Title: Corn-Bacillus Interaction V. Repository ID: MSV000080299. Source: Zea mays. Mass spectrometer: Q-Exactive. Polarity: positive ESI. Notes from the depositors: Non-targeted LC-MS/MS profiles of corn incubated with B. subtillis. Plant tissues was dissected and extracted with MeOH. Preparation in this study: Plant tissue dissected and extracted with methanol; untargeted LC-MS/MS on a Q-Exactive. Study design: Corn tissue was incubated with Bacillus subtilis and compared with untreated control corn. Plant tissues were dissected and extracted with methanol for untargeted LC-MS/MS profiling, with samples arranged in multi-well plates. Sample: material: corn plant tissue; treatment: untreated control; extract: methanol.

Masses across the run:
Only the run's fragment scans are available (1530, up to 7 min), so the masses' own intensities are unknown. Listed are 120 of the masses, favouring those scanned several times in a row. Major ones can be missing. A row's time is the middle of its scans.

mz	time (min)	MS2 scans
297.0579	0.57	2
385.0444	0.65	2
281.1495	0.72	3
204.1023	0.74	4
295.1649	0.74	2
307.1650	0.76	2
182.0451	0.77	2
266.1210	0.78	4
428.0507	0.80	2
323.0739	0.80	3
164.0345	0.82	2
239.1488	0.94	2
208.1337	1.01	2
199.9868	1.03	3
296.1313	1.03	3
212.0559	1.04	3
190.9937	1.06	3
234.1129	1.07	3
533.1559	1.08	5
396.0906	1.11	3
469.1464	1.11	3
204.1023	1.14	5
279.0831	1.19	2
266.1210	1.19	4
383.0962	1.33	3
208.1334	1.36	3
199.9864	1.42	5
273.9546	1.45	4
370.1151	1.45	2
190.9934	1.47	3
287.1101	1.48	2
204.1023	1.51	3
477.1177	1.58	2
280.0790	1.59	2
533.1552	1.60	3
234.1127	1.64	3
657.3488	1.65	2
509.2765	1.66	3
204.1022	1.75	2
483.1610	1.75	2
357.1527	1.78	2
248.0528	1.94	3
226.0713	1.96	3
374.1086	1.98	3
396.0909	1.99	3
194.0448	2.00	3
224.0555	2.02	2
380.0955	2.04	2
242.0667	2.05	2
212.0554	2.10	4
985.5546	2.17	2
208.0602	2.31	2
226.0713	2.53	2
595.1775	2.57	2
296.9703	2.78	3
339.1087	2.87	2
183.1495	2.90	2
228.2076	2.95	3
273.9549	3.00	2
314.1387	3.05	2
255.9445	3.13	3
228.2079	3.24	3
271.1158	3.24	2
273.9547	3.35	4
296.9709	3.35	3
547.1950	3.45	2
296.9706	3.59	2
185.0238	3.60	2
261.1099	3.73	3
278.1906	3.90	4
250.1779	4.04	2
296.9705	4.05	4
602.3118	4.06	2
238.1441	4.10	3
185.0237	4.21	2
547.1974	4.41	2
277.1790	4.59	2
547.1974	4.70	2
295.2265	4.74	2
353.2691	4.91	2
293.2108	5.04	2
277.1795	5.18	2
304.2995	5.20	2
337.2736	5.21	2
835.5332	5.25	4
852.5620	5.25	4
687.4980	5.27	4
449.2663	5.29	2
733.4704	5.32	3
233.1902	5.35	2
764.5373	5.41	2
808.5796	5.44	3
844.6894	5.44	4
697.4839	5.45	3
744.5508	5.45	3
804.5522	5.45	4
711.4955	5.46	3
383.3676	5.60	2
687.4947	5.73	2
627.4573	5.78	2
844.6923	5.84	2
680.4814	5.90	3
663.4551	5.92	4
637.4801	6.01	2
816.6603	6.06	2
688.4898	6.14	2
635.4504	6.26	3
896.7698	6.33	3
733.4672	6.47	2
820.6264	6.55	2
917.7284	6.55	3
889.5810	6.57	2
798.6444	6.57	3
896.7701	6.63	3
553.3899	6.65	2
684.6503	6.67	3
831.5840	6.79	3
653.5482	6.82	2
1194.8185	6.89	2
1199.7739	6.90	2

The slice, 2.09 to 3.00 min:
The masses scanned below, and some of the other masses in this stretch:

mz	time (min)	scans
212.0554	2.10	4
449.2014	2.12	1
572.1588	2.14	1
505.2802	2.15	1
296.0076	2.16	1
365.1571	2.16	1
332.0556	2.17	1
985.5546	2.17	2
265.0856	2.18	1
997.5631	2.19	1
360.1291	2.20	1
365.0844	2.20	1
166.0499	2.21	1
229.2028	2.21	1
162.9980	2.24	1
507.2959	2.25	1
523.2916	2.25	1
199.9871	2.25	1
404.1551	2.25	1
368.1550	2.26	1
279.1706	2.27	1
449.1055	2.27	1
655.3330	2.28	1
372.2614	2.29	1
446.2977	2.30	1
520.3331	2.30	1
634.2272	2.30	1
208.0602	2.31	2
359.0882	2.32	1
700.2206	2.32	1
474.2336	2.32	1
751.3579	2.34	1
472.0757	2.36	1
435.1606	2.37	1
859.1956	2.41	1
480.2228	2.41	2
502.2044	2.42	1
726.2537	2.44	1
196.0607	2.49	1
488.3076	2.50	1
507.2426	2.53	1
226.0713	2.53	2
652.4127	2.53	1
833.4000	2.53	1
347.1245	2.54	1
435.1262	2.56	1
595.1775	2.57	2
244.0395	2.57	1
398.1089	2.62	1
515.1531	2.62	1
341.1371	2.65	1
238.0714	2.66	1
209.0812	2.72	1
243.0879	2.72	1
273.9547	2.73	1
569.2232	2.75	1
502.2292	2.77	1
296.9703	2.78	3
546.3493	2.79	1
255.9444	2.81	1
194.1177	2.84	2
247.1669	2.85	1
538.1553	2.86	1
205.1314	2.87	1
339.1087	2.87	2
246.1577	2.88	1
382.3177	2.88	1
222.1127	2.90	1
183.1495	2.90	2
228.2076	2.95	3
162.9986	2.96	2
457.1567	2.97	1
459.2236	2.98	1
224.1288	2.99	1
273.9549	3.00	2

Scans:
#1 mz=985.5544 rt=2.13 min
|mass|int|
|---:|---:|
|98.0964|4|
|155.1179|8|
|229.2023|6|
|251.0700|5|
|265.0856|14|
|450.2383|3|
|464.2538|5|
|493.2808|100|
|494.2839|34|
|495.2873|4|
Ion formula probably C56H73N8O8+. Confidence 0.62.
Assigned peaks: 251.0700 C16H11O3+; 229.2023 C11H25N4O+; 155.1179 C8H15N2O+; 98.0964 C6H12N+

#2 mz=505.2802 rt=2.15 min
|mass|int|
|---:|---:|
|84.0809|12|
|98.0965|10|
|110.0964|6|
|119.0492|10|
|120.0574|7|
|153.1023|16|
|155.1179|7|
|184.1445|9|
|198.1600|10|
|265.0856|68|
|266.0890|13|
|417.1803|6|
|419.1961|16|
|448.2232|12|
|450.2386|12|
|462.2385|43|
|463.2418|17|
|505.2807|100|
Ion formula probably C29H37N4O4+. Confidence 0.59.
Assigned peaks: 505.2807 C29H37N4O4+ precursor; 462.2385 C27H32N3O4+; 450.2386 C26H32N3O4+; 448.2232 C26H30N3O4+; 419.1961 C25H27N2O4+; 417.1803 C25H25N2O4+; 265.0856 C17H13O3+; 198.1600 C10H20N3O+; 184.1445 C9H18N3O+; 155.1179 C8H15N2O+; 153.1023 C8H13N2O+; 119.0492 C8H7O+; 110.0964 C7H12N+; 98.0965 C6H12N+; 84.0809 C5H10N+

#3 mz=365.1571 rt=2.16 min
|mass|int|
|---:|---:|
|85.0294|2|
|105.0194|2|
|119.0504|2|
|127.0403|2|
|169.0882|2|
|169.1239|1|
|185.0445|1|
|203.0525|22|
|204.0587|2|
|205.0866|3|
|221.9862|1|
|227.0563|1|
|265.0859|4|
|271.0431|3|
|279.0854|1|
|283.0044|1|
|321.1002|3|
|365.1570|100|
Likely formula C17H26O7 ([M+Na]+, ion C17H26NaO7+). Confidence 0.93.
Assigned peaks: 365.1570 C17H26NaO7+ precursor; 227.0563 C10H11O6+; 205.0866 C12H13O3+; 203.0525 C6H12NaO6+; 85.0294 C4H5O2+

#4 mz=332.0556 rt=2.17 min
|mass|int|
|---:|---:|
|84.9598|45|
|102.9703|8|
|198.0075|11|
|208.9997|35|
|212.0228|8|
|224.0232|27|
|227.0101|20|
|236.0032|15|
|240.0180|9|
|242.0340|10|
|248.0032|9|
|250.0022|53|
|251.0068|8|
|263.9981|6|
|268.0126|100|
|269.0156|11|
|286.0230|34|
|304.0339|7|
Likely metal adduct ion. Confidence 0.58.

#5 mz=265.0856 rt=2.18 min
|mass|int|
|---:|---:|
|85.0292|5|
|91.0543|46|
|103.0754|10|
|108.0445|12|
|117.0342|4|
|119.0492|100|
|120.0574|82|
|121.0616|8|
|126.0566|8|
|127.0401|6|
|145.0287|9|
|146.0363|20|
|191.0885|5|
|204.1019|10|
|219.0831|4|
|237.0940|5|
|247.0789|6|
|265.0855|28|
The ion is C17H13O3+. Confidence 0.98.
Assigned peaks: 265.0855 C17H13O3+ precursor; 146.0363 C9H6O2+•; 145.0287 C9H5O2+; 127.0401 C6H7O3+; 120.0574 C8H8O+•; 119.0492 C8H7O+; 117.0342 C8H5O+; 91.0543 C7H7+; 85.0292 C4H5O2+

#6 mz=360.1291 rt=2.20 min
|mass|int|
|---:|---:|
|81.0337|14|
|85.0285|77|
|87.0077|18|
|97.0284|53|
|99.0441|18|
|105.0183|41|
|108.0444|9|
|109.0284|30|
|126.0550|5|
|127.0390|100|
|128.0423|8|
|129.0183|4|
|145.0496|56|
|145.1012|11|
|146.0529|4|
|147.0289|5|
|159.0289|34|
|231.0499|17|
Likely O=C(O)CC(=O)OCC1OC(Oc2ccccc2)C(O)C(O)C1O or a close isomer (C15H18O9, [M+NH4]+). Confidence 0.72.
Assigned peaks: 231.0499 C9H11O7+; 159.0289 C6H7O5+; 147.0289 C5H7O5+; 145.1012 C11H13+; 145.0496 C6H9O4+; 129.0183 C5H5O4+; 127.0390 C6H7O3+; 109.0284 C6H5O2+; 105.0183 C3H5O4+; 99.0441 C5H7O2+; 97.0284 C5H5O2+; 87.0077 C3H3O3+; 85.0285 C4H5O2+; 81.0337 C5H5O+

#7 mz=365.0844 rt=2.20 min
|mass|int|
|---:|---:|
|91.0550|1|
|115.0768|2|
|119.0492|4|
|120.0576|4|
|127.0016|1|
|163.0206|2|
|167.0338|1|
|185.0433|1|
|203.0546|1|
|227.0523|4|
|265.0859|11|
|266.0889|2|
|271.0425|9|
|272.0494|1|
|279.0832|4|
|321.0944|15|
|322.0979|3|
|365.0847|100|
Appears at about the same time as scan 6, and together they fit one molecule, C15H18O9, as [M+NH4]+ there and [M+Na]+ here. [M+Na]+ of C15H18O9; a weak lead is O=C(O)CC(=O)OCC1OC(Oc2ccccc2)C(O)C(O)C1O or something close to it. Confidence 0.68.
Assigned peaks: 365.0847 C15H18NaO9+ precursor; 321.0944 C14H18NaO7+; 279.0832 C12H16NaO6+; 271.0425 C9H12NaO8+; 227.0523 C8H12NaO6+; 167.0338 C8H7O4+; 163.0206 C3H8NaO6+; 127.0016 C5H3O4+; 120.0576 C8H8O+•; 119.0492 C8H7O+; 91.0550 C7H7+

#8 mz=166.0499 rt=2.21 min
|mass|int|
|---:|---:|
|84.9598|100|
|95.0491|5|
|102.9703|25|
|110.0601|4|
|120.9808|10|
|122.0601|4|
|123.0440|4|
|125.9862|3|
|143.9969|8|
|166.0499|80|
Likely calcium adduct ion: CaC2H12N3O3+. Confidence 0.59.

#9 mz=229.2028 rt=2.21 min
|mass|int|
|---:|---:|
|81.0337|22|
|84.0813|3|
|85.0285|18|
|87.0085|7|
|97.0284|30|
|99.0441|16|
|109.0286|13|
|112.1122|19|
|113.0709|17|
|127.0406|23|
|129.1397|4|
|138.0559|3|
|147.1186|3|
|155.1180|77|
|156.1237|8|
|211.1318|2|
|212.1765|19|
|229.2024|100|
Likely formula C11H24N4O ([M+H]+, ion C11H25N4O+). This scan alone may not settle the call. Confidence 0.85.
Assigned peaks: 229.2024 C11H25N4O+ precursor; 212.1765 C11H22N3O+; 155.1180 C8H15N2O+; 129.1397 C7H17N2+; 113.0709 C5H9N2O+; 112.1122 C7H14N+; 81.0337 C5H5O+
Structure candidates for C11H24N4O [M+H]+, most likely first: N-(3-aminopropyl)-N'-(3-isocyanatopropyl)butane-1,4-diamine, NCCCNCCCCNCCCN=C=O: 12%; NCCCNCCCCN1CCCNC1=O (in silico): 10%; other: 78%

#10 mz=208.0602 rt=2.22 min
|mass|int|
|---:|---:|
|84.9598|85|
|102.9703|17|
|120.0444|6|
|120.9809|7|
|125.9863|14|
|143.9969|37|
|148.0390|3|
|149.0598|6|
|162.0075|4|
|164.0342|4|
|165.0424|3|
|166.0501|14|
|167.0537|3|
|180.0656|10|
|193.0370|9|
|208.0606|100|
Ion formula probably C10H10NO4+. Possibly formed in the source. Some main peaks are unassigned, so the spectrum may be mixed.

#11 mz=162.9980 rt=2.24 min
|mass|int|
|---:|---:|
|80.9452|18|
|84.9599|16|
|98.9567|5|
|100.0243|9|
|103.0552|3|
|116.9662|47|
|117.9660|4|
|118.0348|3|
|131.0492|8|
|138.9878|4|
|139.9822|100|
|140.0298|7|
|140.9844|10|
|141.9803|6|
Likely inorganic or metal-containing ion. Confidence 0.80.

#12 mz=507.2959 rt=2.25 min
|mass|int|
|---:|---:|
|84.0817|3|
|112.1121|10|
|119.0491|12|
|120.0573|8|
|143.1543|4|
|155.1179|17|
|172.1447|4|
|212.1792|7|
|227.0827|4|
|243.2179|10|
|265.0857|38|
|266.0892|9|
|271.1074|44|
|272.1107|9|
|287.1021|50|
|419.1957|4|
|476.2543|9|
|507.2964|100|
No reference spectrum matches. No formula scored well. Mass differences fit CH5N to 476.2543. By mass alone: 143.1543 C8H19N2+, 112.1121 C7H14N+, 84.0817 C5H10N+.

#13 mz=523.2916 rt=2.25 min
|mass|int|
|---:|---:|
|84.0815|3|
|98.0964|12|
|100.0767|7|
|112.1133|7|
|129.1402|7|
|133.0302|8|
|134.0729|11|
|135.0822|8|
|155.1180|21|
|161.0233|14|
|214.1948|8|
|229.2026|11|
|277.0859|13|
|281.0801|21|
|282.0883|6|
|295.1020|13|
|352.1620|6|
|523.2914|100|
Likely formula C29H38N4O5 ([M+H]+, ion C29H39N4O5+). Confidence 0.96.
Assigned peaks: 523.2914 C29H39N4O5+ precursor; 295.1020 C12H15N4O5+; 282.0883 C15H12N3O3+; 281.0801 C17H13O4+; 277.0859 C18H13O3+; 229.2026 C11H25N4O+; 161.0233 C9H5O3+; 155.1180 C8H15N2O+; 134.0729 C9H10O+•; 100.0767 C5H10NO+; 98.0964 C6H12N+; 84.0815 C5H10N+
Structure candidates for C29H38N4O5 [M+H]+, most likely first: Ephedradine B, COc1cc(C2Oc3ccc4cc3C2C(=O)N2CCCCNCCCNC4CC(O)=NCCC2)ccc1O: 11%; COc1cc2cc3c1OC(c1ccc(O)cc1)C3C(=O)N1CCCCNCCCNC2CC(=O)NCCC1: 6%; COc1ccc(C2Oc3c(O)cc4cc3C2C(=O)N2CCCCNCCCNC4CC(=O)NCCC2)cc1 (in silico): 5%; other: 78%

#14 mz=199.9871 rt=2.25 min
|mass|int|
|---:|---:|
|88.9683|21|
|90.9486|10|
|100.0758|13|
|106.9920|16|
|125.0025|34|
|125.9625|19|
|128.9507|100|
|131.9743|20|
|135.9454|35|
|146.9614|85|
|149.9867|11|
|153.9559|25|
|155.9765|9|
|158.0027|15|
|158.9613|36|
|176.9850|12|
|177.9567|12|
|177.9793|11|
Likely inorganic or metal-containing ion. Confidence 0.80.

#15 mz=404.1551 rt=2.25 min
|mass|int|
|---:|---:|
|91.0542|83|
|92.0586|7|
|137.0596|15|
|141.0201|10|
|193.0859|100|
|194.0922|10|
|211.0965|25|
Likely formula C17H22O10 ([M+NH4]+, ion C17H26NO10+). Confidence 0.99. Class: Organooxygen compounds.
Assigned peaks: 211.0965 C11H15O4+; 193.0859 C11H13O3+; 137.0596 C8H9O2+; 91.0542 C7H7+
Structure candidates for C17H22O10 [M+NH4]+, most likely first: O=C(Cc1ccccc1)OCC(CO)OC1OC(C(=O)O)C(O)C(O)C1O (in silico): 7%; O=C(Cc1ccccc1)OCC(O)COC1OC(C(=O)O)C(O)C(O)C1O (in silico): 4%; other: 89%

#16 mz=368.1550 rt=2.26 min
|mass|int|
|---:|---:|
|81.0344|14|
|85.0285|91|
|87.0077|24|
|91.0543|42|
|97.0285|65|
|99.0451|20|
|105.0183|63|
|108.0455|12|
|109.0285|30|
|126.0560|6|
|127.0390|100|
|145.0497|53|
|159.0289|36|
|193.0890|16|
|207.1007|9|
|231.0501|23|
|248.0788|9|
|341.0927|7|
Likely formula C14H22O10 ([M+NH4]+, ion C14H26NO10+). Confidence 0.98.
Assigned peaks: 207.1007 C12H15O3+; 159.0289 C6H7O5+; 145.0497 C6H9O4+; 127.0390 C6H7O3+; 109.0285 C6H5O2+; 105.0183 C3H5O4+; 99.0451 C5H7O2+; 97.0285 C5H5O2+; 91.0543 C7H7+; 87.0077 C3H3O3+; 85.0285 C4H5O2+; 81.0344 C5H5O+

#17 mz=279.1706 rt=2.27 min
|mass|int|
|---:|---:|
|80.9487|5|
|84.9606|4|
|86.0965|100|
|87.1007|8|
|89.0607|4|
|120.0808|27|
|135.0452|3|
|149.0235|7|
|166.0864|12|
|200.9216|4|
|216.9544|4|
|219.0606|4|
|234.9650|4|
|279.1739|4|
[M+H]+ of C15H22N2O3; a weak lead is H-Leu-Phe-OH, CC(C)CC(N)C(=O)NC(Cc1ccccc1)C(=O)O or something close to it. Confidence 0.50. Class: Carboxylic acids and derivatives.
Assigned peaks: 166.0864 C9H12NO2+; 149.0235 C8H5O3+; 120.0808 C8H10N+; 86.0965 C5H12N+

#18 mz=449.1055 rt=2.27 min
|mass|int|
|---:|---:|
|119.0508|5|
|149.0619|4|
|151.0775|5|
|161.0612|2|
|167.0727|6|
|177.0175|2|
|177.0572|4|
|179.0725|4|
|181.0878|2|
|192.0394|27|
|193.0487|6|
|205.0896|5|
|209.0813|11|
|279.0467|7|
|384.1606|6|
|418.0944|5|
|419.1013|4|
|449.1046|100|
Ion formula probably C21H21O11+. Possibly formed in the source.

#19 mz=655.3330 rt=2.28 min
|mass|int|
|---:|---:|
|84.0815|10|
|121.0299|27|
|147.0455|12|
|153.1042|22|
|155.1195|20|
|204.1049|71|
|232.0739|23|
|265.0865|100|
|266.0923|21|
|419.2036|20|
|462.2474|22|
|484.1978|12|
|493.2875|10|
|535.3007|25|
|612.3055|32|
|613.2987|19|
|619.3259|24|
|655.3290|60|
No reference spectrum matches. No formula scored well. By mass alone: 84.0815 C5H10N+.

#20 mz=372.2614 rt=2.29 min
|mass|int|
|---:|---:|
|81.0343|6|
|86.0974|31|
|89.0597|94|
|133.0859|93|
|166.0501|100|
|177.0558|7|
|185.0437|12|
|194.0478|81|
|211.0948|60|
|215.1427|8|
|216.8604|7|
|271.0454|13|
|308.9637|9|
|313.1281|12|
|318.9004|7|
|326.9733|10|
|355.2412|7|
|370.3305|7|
The ion is C16H38NO8+. This scan alone may not settle the call.

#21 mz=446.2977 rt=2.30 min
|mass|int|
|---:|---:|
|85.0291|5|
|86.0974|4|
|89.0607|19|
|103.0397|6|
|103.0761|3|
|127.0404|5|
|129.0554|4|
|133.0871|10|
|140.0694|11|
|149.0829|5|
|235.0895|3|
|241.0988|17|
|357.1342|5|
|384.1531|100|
Ion formula probably C19H44NO10+. This scan alone may not settle the call. Some main peaks are unassigned, so the spectrum may be mixed.

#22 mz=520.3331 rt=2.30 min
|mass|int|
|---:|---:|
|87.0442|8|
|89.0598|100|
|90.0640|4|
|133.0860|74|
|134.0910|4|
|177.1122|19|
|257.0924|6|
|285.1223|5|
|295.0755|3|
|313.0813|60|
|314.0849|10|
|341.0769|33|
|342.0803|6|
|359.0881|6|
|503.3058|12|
Likely undecaethylene glycol, OCCOCCOCCOCCOCCOCCOCCOCCOCCOCCOCCO (C22H46O12, [M+NH4]+). Confidence 0.70. Class: Organooxygen compounds. This scan alone may not settle the call.
Assigned peaks: 503.3058 C22H47O12+; 177.1122 C8H17O4+ from *CCOCCOCCOCCO; 133.0860 C6H13O3+ from *CCOCCOCCO; 89.0598 C4H9O2+ from *CCOCCO; 87.0442 C4H7O2+
Structure candidates for C22H46O12 [M+NH4]+, most likely first: undecaethylene glycol, OCCOCCOCCOCCOCCOCCOCCOCCOCCOCCOCCO: 70%; other: 30%

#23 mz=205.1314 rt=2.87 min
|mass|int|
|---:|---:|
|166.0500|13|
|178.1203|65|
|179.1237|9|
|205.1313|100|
Ion formula probably C10H18N2NaO+. Confidence 0.84.
Assigned peaks: 205.1313 C10H18N2NaO+ precursor; 178.1203 C9H17NNaO+

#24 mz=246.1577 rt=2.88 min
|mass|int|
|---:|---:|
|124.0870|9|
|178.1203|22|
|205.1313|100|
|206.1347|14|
Ion formula probably C12H21N3NaO+. Another ion of the same compound would help confirm this. Confidence 0.84.
Assigned peaks: 205.1313 C10H18N2NaO+; 178.1203 C9H17NNaO+; 124.0870 C6H10N3+

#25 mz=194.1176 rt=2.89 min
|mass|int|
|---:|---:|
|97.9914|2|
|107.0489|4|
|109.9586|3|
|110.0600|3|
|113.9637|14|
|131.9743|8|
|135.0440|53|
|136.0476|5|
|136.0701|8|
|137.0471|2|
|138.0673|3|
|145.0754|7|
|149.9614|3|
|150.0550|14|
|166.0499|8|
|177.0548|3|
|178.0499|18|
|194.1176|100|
Likely formula C11H15NO2 ([M+H]+, ion C11H16NO2+). Confidence 0.72.
Assigned peaks: 194.1176 C11H16NO2+ precursor; 150.0550 C8H8NO2+; 135.0440 C8H7O2+; 110.0600 C6H8NO+; 107.0489 C7H7O+

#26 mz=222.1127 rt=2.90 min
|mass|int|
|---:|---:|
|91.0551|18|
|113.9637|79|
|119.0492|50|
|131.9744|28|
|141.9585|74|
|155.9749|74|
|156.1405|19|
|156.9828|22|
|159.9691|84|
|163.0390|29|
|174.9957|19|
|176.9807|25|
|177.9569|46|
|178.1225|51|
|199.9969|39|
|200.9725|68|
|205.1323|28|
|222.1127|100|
The ion is C12H16NO3+. This scan alone may not settle the call. Some main peaks are unassigned, so the spectrum may be mixed.

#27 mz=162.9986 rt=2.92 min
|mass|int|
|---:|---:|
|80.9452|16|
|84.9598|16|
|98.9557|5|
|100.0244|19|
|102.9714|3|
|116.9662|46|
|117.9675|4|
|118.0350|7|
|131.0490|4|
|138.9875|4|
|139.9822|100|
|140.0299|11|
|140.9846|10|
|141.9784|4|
Likely inorganic or metal-containing ion. Confidence 0.80.

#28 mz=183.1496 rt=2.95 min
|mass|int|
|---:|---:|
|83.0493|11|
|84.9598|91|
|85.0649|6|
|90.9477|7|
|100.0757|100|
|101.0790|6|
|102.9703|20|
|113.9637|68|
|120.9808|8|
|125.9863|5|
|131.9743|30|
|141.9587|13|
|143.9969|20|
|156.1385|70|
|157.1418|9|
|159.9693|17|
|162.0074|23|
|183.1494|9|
The ion is C10H19N2O+. This scan alone may not settle the call. Some main peaks are unassigned, so the spectrum may be mixed.

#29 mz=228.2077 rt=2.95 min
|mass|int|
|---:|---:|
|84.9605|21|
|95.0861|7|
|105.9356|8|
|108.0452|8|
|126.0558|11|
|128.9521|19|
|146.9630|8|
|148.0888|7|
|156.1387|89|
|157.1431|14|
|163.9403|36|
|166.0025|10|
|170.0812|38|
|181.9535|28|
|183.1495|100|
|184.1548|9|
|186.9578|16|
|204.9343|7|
Ion formula probably C12H26N3O+. This scan alone may not settle the call.

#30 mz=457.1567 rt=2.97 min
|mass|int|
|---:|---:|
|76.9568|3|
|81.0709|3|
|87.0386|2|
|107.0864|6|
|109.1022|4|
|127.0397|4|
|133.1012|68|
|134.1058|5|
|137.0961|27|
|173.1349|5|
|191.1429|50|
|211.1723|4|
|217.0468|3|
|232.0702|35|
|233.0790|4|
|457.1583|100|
Ion formula probably C21H26N2NaO8+. Another ion of the same compound would help confirm this. Confidence 0.70.
Assigned peaks: 457.1583 C21H26N2NaO8+ precursor; 233.0790 C11H14NaO4+; 191.1429 C13H19O+; 137.0961 C9H13O+; 133.1012 C10H13+; 127.0397 C6H7O3+; 109.1022 C8H13+; 107.0864 C8H11+; 81.0709 C6H9+

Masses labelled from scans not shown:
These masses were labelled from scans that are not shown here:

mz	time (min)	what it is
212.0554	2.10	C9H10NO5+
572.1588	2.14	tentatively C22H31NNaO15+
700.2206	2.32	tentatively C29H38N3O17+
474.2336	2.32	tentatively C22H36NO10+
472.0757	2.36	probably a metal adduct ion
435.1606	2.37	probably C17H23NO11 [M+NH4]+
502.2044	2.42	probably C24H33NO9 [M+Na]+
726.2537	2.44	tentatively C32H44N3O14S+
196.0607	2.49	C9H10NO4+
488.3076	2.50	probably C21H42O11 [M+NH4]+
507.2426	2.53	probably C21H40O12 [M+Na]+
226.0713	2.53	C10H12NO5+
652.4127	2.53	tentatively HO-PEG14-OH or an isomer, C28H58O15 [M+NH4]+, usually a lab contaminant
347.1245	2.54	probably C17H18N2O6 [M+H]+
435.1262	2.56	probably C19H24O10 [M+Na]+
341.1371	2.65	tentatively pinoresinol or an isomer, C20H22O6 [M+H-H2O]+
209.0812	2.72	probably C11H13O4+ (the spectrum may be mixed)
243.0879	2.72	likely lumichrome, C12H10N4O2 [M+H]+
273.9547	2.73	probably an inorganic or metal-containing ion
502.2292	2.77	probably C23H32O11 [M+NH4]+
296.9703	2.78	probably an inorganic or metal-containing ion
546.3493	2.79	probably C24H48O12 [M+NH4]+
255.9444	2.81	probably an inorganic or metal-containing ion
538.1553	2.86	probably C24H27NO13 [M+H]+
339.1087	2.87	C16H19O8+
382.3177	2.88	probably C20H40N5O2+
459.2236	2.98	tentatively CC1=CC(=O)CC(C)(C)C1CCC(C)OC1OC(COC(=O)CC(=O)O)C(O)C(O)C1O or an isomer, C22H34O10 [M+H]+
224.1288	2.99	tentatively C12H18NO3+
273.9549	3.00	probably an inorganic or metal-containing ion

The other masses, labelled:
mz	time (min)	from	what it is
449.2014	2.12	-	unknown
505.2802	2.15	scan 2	tentatively C29H37N4O4+
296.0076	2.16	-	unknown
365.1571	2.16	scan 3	probably C17H26O7 [M+Na]+
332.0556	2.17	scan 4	probably a metal adduct ion
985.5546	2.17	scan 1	tentatively C56H73N8O8+
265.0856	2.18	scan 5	C17H13O3+
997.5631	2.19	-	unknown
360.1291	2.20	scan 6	likely O=C(O)CC(=O)OCC1OC(Oc2ccccc2)C(O)C(O)C1O or an isomer, C15H18O9 [M+NH4]+
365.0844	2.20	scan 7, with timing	probably [M+Na]+ of the molecule that gives 360.1291 (likely O=C(O)CC(=O)OCC1OC(Oc2ccccc2)C(O)C(O)C1O or an isomer)
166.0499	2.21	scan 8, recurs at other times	probably a calcium adduct ion (perhaps background, or a peak's tail)
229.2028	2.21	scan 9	probably C11H24N4O [M+H]+
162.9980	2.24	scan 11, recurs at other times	probably an inorganic or metal-containing ion (perhaps background, or a peak's tail)
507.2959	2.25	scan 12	unknown
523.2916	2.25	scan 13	probably C29H38N4O5 [M+H]+
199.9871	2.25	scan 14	probably an inorganic or metal-containing ion
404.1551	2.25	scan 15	probably C17H22O10 [M+NH4]+
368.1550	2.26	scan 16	probably C14H22O10 [M+NH4]+
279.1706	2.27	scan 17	tentatively H-Leu-Phe-OH or an isomer, C15H22N2O3 [M+H]+
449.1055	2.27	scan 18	tentatively C21H21O11+
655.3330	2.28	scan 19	unknown
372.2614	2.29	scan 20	probably C16H38NO8+
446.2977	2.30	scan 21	tentatively C19H44NO10+ (the spectrum may be mixed)
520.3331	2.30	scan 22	likely undecaethylene glycol, C22H46O12 [M+NH4]+, usually a lab contaminant
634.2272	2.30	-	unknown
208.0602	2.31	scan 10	tentatively C10H10NO4+ (the spectrum may be mixed)
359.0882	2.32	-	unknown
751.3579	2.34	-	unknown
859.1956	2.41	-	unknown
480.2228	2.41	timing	probably [M+H]+ of the molecule that gives 502.2044 (C24H33NO9)
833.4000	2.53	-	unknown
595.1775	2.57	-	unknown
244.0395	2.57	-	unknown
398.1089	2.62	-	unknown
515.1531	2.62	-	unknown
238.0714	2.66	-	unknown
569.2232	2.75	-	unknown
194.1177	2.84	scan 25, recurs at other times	probably C11H15NO2 [M+H]+ (perhaps background, or a peak's tail)
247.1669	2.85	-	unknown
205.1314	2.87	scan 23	tentatively C10H18N2NaO+
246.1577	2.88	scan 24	tentatively C12H21N3NaO+
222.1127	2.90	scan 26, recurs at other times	probably C12H16NO3+ (the spectrum may be mixed) (perhaps background, or a peak's tail)
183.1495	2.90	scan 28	probably C10H19N2O+ (the spectrum may be mixed)
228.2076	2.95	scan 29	tentatively C12H26N3O+
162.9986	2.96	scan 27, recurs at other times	probably an inorganic or metal-containing ion (perhaps background, or a peak's tail)
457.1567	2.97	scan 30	tentatively C21H26N2NaO8+

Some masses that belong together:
- At 2.20 min, 2 masses probably come from one molecule, likely O=C(O)CC(=O)OCC1OC(Oc2ccccc2)C(O)C(O)C1O or an isomer (C15H18O9): 360.1291 [M+NH4]+ and 365.0844 [M+Na]+.
- At 2.42 min, 2 masses probably come from one molecule, C24H33NO9: 502.2044 [M+Na]+ and 480.2228 [M+H]+.